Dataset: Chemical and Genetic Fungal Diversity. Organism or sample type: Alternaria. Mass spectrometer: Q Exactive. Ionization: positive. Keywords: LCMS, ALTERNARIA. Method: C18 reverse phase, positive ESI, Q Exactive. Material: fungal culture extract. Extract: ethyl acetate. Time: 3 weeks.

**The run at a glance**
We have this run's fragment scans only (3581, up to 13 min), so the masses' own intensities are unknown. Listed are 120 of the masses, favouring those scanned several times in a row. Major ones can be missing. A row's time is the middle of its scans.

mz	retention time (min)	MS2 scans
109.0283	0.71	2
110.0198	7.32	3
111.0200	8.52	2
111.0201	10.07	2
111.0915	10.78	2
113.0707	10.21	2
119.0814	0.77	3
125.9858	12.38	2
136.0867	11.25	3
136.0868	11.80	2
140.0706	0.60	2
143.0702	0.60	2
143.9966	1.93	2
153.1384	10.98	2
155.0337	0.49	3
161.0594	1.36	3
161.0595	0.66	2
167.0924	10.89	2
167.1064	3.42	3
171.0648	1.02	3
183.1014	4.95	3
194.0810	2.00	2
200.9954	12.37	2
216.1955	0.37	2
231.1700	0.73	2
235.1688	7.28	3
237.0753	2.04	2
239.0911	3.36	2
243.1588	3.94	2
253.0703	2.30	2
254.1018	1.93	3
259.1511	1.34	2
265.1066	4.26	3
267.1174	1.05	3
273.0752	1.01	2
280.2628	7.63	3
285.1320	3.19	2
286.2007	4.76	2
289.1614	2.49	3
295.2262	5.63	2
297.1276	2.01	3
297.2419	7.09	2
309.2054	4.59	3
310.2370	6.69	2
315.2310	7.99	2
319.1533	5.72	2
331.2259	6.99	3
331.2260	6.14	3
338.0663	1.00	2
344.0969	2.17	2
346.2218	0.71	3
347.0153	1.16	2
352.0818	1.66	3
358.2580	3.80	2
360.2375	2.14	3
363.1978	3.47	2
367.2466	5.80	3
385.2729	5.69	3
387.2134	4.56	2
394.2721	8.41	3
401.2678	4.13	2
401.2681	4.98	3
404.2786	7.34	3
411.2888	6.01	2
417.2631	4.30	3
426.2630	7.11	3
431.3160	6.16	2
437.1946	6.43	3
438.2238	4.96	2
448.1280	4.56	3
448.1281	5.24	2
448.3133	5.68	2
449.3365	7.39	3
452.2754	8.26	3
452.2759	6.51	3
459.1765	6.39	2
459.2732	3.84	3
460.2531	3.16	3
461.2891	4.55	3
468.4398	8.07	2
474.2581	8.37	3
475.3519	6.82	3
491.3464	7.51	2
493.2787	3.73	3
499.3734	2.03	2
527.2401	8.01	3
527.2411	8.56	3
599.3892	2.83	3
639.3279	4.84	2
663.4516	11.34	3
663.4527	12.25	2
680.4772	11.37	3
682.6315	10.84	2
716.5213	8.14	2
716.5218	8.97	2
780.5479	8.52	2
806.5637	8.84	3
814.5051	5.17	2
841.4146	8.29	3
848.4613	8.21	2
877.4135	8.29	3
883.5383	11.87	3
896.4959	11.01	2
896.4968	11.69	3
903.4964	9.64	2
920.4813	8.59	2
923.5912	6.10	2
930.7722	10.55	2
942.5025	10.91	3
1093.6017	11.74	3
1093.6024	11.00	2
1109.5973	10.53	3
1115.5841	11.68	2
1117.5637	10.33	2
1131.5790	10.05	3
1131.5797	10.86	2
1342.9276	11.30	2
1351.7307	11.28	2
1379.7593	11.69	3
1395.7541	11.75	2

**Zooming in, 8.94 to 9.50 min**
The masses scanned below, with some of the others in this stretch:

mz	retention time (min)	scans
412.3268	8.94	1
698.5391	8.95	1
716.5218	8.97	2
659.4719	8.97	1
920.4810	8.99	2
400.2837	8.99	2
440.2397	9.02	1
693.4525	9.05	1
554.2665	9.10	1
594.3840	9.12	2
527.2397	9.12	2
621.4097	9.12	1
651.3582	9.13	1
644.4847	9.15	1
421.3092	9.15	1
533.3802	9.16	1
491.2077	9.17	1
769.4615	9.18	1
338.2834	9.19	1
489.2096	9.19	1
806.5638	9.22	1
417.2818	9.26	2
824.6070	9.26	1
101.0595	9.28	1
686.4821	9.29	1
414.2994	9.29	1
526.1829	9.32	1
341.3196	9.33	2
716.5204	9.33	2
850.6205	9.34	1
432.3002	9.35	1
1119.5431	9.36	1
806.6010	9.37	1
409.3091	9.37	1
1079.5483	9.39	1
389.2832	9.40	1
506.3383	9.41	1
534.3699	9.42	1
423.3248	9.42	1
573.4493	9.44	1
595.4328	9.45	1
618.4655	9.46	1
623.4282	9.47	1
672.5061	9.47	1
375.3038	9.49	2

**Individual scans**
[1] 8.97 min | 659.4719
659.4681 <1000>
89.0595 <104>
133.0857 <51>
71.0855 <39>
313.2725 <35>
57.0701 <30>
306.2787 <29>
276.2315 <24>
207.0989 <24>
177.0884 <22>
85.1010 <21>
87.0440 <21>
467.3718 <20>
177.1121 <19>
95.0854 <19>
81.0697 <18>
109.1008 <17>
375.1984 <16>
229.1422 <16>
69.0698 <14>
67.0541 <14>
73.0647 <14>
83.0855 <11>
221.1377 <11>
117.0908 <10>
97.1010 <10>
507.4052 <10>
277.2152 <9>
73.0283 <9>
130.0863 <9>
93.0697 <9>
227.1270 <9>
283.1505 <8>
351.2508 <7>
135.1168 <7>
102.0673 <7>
Ion formula probably C39H64NO7+. What was isolated is the M+1 isotope of that ion. (p = 0.57)

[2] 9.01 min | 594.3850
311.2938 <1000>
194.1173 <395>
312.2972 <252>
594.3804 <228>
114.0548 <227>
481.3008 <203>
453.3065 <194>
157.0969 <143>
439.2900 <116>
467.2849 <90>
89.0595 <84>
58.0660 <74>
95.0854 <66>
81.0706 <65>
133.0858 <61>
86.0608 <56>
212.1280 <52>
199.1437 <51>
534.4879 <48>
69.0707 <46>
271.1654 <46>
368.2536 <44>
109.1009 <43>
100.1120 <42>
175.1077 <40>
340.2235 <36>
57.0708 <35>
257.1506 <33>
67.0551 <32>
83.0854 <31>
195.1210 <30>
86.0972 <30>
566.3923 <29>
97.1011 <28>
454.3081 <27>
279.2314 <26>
Ion C30H52N5O7+, likely [M+H]+ of C30H51N5O7; structure open. (p = 0.93). Likely class: Peptidomimetics. A better scan would help confirm this.
Peaks: 69.0707: C5H9+; 81.0706: C6H9+; 86.0608: C4H8NO+; 95.0854: C7H11+; 100.1120: C6H14N+; 109.1009: C8H13+; 114.0548: C5H8NO2+; 157.0969: C7H13N2O2+; 175.1077: C7H15N2O3+; 194.1173: C11H16NO2+; 199.1437: C10H19N2O2+; 212.1280: C11H18NO3+; 271.1654: C13H23N2O4+; 311.2938: C20H39O2+; 368.2536: C19H34N3O4+; 439.2900: C22H39N4O5+ (C8H13NO2 lost); 453.3065: C23H41N4O5+ (C7H11NO2 lost); 467.2849: C23H39N4O6+ (C7H13NO lost); 481.3008: C24H41N4O6+ (C6H11NO lost); 594.3804: precursor

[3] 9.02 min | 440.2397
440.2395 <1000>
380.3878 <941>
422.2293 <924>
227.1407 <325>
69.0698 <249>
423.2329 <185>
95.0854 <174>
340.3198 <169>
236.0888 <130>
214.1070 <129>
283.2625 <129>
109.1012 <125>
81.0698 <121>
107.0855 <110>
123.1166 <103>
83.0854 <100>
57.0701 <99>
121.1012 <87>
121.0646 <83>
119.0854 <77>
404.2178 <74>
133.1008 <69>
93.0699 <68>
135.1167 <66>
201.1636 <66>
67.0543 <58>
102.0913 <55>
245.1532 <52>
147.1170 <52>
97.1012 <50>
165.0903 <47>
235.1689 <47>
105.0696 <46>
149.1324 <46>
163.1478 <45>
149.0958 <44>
Losses from the precursor: H2O to 422.2293. Low-mass fragments fit 147.1170 C11H15+, 135.1167 C10H15+, 133.1008 C10H13+, 123.1166 C9H15+, 121.1012 C9H13+, 121.0646 C8H9O+, 119.0854 C9H11+, 109.1012 C8H13+, 107.0855 C8H11+, 102.0913 C5H12NO+, 97.1012 C7H13+, 95.0854 C7H11+, 93.0699 C7H9+, 83.0854 C6H11+, 81.0698 C6H9+, 69.0698 C5H9+, 67.0543 C5H7+, 57.0701 C4H9+.

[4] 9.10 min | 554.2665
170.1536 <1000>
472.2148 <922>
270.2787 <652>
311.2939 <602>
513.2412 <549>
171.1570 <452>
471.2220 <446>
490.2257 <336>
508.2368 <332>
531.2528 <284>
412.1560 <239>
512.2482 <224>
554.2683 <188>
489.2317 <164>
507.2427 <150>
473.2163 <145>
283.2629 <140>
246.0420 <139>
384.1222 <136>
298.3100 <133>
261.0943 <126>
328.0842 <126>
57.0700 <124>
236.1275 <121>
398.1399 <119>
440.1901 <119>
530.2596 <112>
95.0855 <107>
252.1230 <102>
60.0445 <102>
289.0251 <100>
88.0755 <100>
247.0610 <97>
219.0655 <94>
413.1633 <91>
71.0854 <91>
Low-mass fragments fit 170.1536 C10H20NO+, 95.0855 C7H11+, 88.0755 C4H10NO+, 71.0854 C5H11+, 60.0445 C2H6NO+, 57.0700 C4H9+.

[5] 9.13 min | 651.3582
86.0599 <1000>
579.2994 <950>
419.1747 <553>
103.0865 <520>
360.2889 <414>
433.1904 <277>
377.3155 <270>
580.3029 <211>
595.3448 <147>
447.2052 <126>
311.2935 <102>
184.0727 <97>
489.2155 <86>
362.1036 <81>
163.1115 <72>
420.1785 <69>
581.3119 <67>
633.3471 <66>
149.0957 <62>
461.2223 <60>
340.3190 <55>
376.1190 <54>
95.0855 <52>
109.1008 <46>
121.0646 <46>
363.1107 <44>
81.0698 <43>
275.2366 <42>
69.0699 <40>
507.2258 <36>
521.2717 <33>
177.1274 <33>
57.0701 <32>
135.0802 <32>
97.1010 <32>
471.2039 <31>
Low-mass fragments fit 163.1115 C11H15O+, 149.0957 C10H13O+, 103.0865 C4H11N2O+, 95.0855 C7H11+, 86.0599 C4H8NO+.

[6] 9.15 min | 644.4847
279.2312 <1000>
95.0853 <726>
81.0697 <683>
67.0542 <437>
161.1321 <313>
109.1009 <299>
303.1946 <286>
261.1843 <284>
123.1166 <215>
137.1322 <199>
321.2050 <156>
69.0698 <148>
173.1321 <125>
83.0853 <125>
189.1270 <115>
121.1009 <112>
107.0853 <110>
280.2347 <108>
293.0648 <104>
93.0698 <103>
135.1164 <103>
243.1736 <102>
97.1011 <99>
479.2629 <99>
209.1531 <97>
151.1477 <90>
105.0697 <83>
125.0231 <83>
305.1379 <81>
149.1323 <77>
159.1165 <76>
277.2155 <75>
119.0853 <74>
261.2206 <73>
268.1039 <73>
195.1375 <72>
Low-mass fragments fit 173.1321 C13H17+, 161.1321 C12H17+, 159.1165 C12H15+, 151.1477 C11H19+, 149.1323 C11H17+, 137.1322 C10H17+, 135.1164 C10H15+, 125.0231 C6H5O3+, 123.1166 C9H15+, 121.1009 C9H13+, 119.0853 C9H11+, 109.1009 C8H13+, 107.0853 C8H11+, 105.0697 C8H9+, 97.1011 C7H13+, 95.0853 C7H11+, 93.0698 C7H9+, 83.0853 C6H11+, 81.0697 C6H9+, 69.0698 C5H9+, 67.0542 C5H7+. Tentative formulas, best first: C39H66NO6+, score 0.15.

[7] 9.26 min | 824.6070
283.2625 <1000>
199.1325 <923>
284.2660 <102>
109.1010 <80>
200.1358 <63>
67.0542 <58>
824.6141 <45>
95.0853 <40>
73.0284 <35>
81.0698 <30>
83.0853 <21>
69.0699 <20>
Low-mass fragments fit 109.1010 C8H13+, 67.0542 C5H7+.

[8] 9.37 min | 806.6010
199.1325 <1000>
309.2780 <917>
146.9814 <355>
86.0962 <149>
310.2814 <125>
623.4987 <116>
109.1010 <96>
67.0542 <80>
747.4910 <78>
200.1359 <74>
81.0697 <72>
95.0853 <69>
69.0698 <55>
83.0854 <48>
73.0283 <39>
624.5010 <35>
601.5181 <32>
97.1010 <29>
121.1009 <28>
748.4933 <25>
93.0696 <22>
Low-mass fragments fit 109.1010 C8H13+, 95.0853 C7H11+, 86.0962 C5H12N+, 81.0697 C6H9+, 69.0698 C5H9+, 67.0542 C5H7+.

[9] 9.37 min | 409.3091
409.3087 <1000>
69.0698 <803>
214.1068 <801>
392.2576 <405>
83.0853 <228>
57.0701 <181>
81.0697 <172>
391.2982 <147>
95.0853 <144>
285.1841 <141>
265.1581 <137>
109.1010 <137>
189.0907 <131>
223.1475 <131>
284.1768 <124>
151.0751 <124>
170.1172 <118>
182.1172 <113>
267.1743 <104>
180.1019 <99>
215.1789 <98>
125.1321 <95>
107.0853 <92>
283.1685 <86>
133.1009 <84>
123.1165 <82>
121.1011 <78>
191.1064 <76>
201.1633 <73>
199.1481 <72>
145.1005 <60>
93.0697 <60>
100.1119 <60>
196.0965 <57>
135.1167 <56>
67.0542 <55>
Ion formula probably C28H41O2+. (p = 0.77).
Peaks: 57.0701: C4H9+; 67.0542: C5H7+; 69.0698: C5H9+; 81.0697: C6H9+; 83.0853: C6H11+; 93.0697: C7H9+; 95.0853: C7H11+; 107.0853: C8H11+; 109.1010: C8H13+; 121.1011: C9H13+; 123.1165: C9H15+; 125.1321: C9H17+; 133.1009: C10H13+; 135.1167: C10H15+; 145.1005: C11H13+; 151.0751: C9H11O2+; 189.0907: C12H13O2+; 191.1064: C12H15O2+; 199.1481: C15H19+; 201.1633: C15H21+; 215.1789: C16H23+ (C12H18O2 lost); 223.1475: C17H19+ (C11H22O2 lost); 265.1581: C19H21O+ (C9H20O lost); 267.1743: C19H23O+ (C9H18O lost); 283.1685: C19H23O2+ (C9H18 lost); 284.1768: C19H24O2+•; 285.1841: C19H25O2+ (C9H16 lost); 391.2982: C28H39O+ (H2O lost); 409.3087: precursor

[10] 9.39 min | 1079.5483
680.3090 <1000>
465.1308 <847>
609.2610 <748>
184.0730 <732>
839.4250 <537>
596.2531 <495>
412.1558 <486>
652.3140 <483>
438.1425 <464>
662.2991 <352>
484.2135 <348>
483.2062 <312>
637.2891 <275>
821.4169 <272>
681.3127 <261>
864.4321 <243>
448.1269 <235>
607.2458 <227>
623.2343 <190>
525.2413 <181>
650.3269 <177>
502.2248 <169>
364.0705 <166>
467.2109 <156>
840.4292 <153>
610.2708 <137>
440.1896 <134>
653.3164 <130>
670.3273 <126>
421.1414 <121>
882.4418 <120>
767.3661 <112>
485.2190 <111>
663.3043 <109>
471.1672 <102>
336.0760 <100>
Unknown.

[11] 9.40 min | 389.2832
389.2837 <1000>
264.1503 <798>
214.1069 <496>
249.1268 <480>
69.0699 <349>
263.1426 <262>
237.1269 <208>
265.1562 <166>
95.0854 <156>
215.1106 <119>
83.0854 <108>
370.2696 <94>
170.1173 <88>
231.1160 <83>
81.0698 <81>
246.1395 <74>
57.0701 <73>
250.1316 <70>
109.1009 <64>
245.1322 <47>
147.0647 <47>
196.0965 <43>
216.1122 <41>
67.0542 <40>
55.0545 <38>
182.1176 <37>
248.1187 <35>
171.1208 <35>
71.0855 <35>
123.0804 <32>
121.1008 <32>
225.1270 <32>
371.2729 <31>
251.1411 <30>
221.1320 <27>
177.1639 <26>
Low-mass fragments fit 170.1173 C9H16NO2+, 109.1009 C8H13+, 95.0854 C7H11+, 83.0854 C6H11+, 81.0698 C6H9+, 69.0699 C5H9+, 57.0701 C4H9+.

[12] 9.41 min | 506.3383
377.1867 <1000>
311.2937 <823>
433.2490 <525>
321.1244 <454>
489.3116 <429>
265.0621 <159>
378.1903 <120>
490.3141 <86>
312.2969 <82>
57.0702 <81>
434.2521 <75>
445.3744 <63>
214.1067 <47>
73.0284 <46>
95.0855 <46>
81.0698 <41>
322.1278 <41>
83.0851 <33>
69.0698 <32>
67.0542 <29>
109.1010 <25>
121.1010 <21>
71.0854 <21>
Ion formula probably C29H49NO4P+. (p = 0.51).
Peaks: 57.0702: C4H9+; 81.0698: C6H9+; 95.0855: C7H11+; 265.0621: C13H14O4P+; 321.1244: C17H22O4P+ (C12H27N lost); 377.1867: C21H30O4P+ (C8H19N lost); 433.2490: C25H38O4P+ (C4H11N lost); 489.3116: C29H46O4P+ (NH3 lost)

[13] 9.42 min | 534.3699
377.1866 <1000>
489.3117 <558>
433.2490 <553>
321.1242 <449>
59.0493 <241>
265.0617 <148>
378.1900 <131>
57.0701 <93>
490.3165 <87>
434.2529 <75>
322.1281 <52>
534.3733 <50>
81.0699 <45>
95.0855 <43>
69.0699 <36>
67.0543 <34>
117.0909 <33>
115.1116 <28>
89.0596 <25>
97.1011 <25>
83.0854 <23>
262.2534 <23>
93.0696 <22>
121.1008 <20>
Losses from the precursor: C2H7N to 489.3117. Low-mass fragments fit 59.0493 C3H7O+, 57.0701 C4H9+. Tentative formulas, best first: C31H53NO4P+, score 0.16.

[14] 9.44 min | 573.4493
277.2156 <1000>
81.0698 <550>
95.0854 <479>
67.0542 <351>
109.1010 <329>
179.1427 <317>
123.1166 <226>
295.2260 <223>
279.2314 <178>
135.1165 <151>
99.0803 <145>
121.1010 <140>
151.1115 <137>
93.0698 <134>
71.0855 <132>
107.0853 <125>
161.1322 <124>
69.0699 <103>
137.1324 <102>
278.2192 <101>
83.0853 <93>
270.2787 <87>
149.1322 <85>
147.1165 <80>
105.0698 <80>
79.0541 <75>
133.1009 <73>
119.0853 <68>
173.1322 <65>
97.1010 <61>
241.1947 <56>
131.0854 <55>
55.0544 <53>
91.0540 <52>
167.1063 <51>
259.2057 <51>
Ion formula probably C36H61O5+. (p = 0.55).
Peaks: 55.0544: C4H7+; 67.0542: C5H7+; 69.0699: C5H9+; 71.0855: C5H11+; 79.0541: C6H7+; 81.0698: C6H9+; 83.0853: C6H11+; 91.0540: C7H7+; 93.0698: C7H9+; 95.0854: C7H11+; 97.1010: C7H13+; 99.0803: C6H11O+; 105.0698: C8H9+; 107.0853: C8H11+; 109.1010: C8H13+; 119.0853: C9H11+; 121.1010: C9H13+; 123.1166: C9H15+; 131.0854: C10H11+; 133.1009: C10H13+; 135.1165: C10H15+; 137.1324: C10H17+; 147.1165: C11H15+; 149.1322: C11H17+; 151.1115: C10H15O+; 161.1322: C12H17+; 167.1063: C10H15O2+; 173.1322: C13H17+; 179.1427: C12H19O+; 241.1947: C18H25+; 259.2057: C18H27O+; 277.2156: C18H29O2+; 279.2314: C18H31O2+; 295.2260: C18H31O3+

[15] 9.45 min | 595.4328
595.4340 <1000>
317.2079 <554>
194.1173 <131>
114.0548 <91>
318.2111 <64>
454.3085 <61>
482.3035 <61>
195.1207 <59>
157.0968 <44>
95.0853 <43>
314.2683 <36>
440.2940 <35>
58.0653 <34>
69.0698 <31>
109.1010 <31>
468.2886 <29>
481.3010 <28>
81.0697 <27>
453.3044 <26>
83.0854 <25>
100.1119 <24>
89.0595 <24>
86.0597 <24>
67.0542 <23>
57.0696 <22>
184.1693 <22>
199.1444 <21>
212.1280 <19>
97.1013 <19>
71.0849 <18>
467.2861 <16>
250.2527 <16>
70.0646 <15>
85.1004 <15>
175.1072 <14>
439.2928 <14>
Ion C36H60NaO5+, likely [M+Na]+ of C36H60O5; structure open. A better scan would help confirm this. (p = 0.77).
Peaks: 67.0542: C5H7+; 69.0698: C5H9+; 81.0697: C6H9+; 83.0854: C6H11+; 95.0853: C7H11+; 109.1010: C8H13+; 317.2079: C18H30NaO3+; 595.4340: precursor

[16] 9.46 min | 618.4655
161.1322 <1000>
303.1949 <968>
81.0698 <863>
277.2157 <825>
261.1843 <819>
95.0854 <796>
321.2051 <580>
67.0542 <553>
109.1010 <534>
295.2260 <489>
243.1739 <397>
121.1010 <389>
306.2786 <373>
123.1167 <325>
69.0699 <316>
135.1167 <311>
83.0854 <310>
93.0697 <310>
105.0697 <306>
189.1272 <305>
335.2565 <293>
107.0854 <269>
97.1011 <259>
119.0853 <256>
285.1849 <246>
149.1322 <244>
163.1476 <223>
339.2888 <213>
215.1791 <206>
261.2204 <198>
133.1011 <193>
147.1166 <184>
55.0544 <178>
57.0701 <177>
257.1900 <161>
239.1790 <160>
Low-mass fragments fit 163.1476 C12H19+, 161.1322 C12H17+, 149.1322 C11H17+, 147.1166 C11H15+, 135.1167 C10H15+, 133.1011 C10H13+, 123.1167 C9H15+, 121.1010 C9H13+, 119.0853 C9H11+, 109.1010 C8H13+, 107.0854 C8H11+, 105.0697 C8H9+, 97.1011 C7H13+, 95.0854 C7H11+, 93.0697 C7H9+, 83.0854 C6H11+, 81.0698 C6H9+, 69.0699 C5H9+, 67.0542 C5H7+, 57.0701 C4H9+, 55.0544 C4H7+.

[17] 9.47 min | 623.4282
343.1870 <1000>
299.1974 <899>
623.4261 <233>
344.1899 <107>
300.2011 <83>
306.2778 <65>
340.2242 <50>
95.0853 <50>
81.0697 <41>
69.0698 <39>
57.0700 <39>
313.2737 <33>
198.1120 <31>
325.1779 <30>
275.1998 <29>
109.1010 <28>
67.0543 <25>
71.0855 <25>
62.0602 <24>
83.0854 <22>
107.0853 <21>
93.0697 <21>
Ion formula probably C39H59O6+. The call may need more than this one scan.

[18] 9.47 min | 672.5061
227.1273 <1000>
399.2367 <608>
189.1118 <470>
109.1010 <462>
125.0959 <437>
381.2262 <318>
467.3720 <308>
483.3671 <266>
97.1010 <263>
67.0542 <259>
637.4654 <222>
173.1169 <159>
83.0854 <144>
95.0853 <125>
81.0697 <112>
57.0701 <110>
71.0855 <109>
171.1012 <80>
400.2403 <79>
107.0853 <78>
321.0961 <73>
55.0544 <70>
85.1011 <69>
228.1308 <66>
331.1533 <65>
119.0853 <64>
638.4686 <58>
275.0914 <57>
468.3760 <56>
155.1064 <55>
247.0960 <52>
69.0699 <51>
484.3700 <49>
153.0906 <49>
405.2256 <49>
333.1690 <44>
Ion formula probably C37H70NO9+.
Peaks: 55.0544: C4H7+; 57.0701: C4H9+; 67.0542: C5H7+; 69.0699: C5H9+; 71.0855: C5H11+; 81.0697: C6H9+; 83.0854: C6H11+; 85.1011: C6H13+; 95.0853: C7H11+; 97.1010: C7H13+; 107.0853: C8H11+; 109.1010: C8H13+; 119.0853: C9H11+; 125.0959: C8H13O+; 153.0906: C9H13O2+; 155.1064: C9H15O2+; 171.1012: C9H15O3+; 173.1169: C9H17O3+; 189.1118: C9H17O4+; 227.1273: C12H19O4+; 247.0960: C14H15O4+; 275.0914: C15H15O5+; 331.1533: C19H23O5+; 333.1690: C19H25O5+; 399.2367: C21H35O7+; 467.3720: C28H51O5+; 483.3671: C28H51O6+ (C9H19NO3 lost); 637.4654: C37H65O8+ (H2O + NH3 lost)

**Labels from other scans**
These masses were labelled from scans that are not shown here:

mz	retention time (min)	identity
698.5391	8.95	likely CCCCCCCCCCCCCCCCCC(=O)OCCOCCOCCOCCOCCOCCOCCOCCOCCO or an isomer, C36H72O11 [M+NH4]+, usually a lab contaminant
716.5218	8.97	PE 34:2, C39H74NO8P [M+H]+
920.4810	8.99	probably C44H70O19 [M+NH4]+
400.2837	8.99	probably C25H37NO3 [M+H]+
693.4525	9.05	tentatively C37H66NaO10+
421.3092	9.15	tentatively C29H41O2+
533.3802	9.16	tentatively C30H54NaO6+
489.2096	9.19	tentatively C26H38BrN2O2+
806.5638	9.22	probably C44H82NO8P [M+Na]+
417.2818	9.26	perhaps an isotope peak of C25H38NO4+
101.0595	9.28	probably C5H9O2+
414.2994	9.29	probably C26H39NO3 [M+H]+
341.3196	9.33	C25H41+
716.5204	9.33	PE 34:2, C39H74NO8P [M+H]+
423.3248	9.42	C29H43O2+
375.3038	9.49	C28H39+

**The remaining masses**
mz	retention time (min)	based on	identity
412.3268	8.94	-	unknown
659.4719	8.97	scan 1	perhaps an isotope peak of C39H64NO7+
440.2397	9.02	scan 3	unknown
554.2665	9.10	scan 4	unknown
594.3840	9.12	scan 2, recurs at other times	probably C30H51N5O7 [M+H]+ (perhaps background, or a peak's tail)
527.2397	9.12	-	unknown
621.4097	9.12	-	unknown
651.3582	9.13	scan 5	unknown
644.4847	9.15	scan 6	unknown
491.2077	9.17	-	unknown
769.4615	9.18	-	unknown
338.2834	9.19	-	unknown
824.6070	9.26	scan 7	unknown
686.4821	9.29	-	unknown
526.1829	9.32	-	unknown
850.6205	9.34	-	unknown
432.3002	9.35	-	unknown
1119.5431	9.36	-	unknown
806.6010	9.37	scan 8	unknown
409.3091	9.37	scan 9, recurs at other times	tentatively C28H41O2+ (perhaps background, or a peak's tail)
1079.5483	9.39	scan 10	unknown
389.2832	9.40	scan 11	unknown
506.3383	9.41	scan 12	tentatively C29H49NO4P+
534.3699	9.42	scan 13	unknown
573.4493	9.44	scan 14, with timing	probably [M+H]+ of the molecule that gives 595.4328 (C36H60O5)
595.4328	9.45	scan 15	probably C36H60O5 [M+Na]+
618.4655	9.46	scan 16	unknown
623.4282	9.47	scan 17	tentatively C39H59O6+
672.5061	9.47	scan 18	tentatively C37H70NO9+

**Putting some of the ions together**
- At 9.45 min, 2 masses probably come from one molecule, C36H60O5: 595.4328 [M+Na]+ and 573.4493 [M+H]+.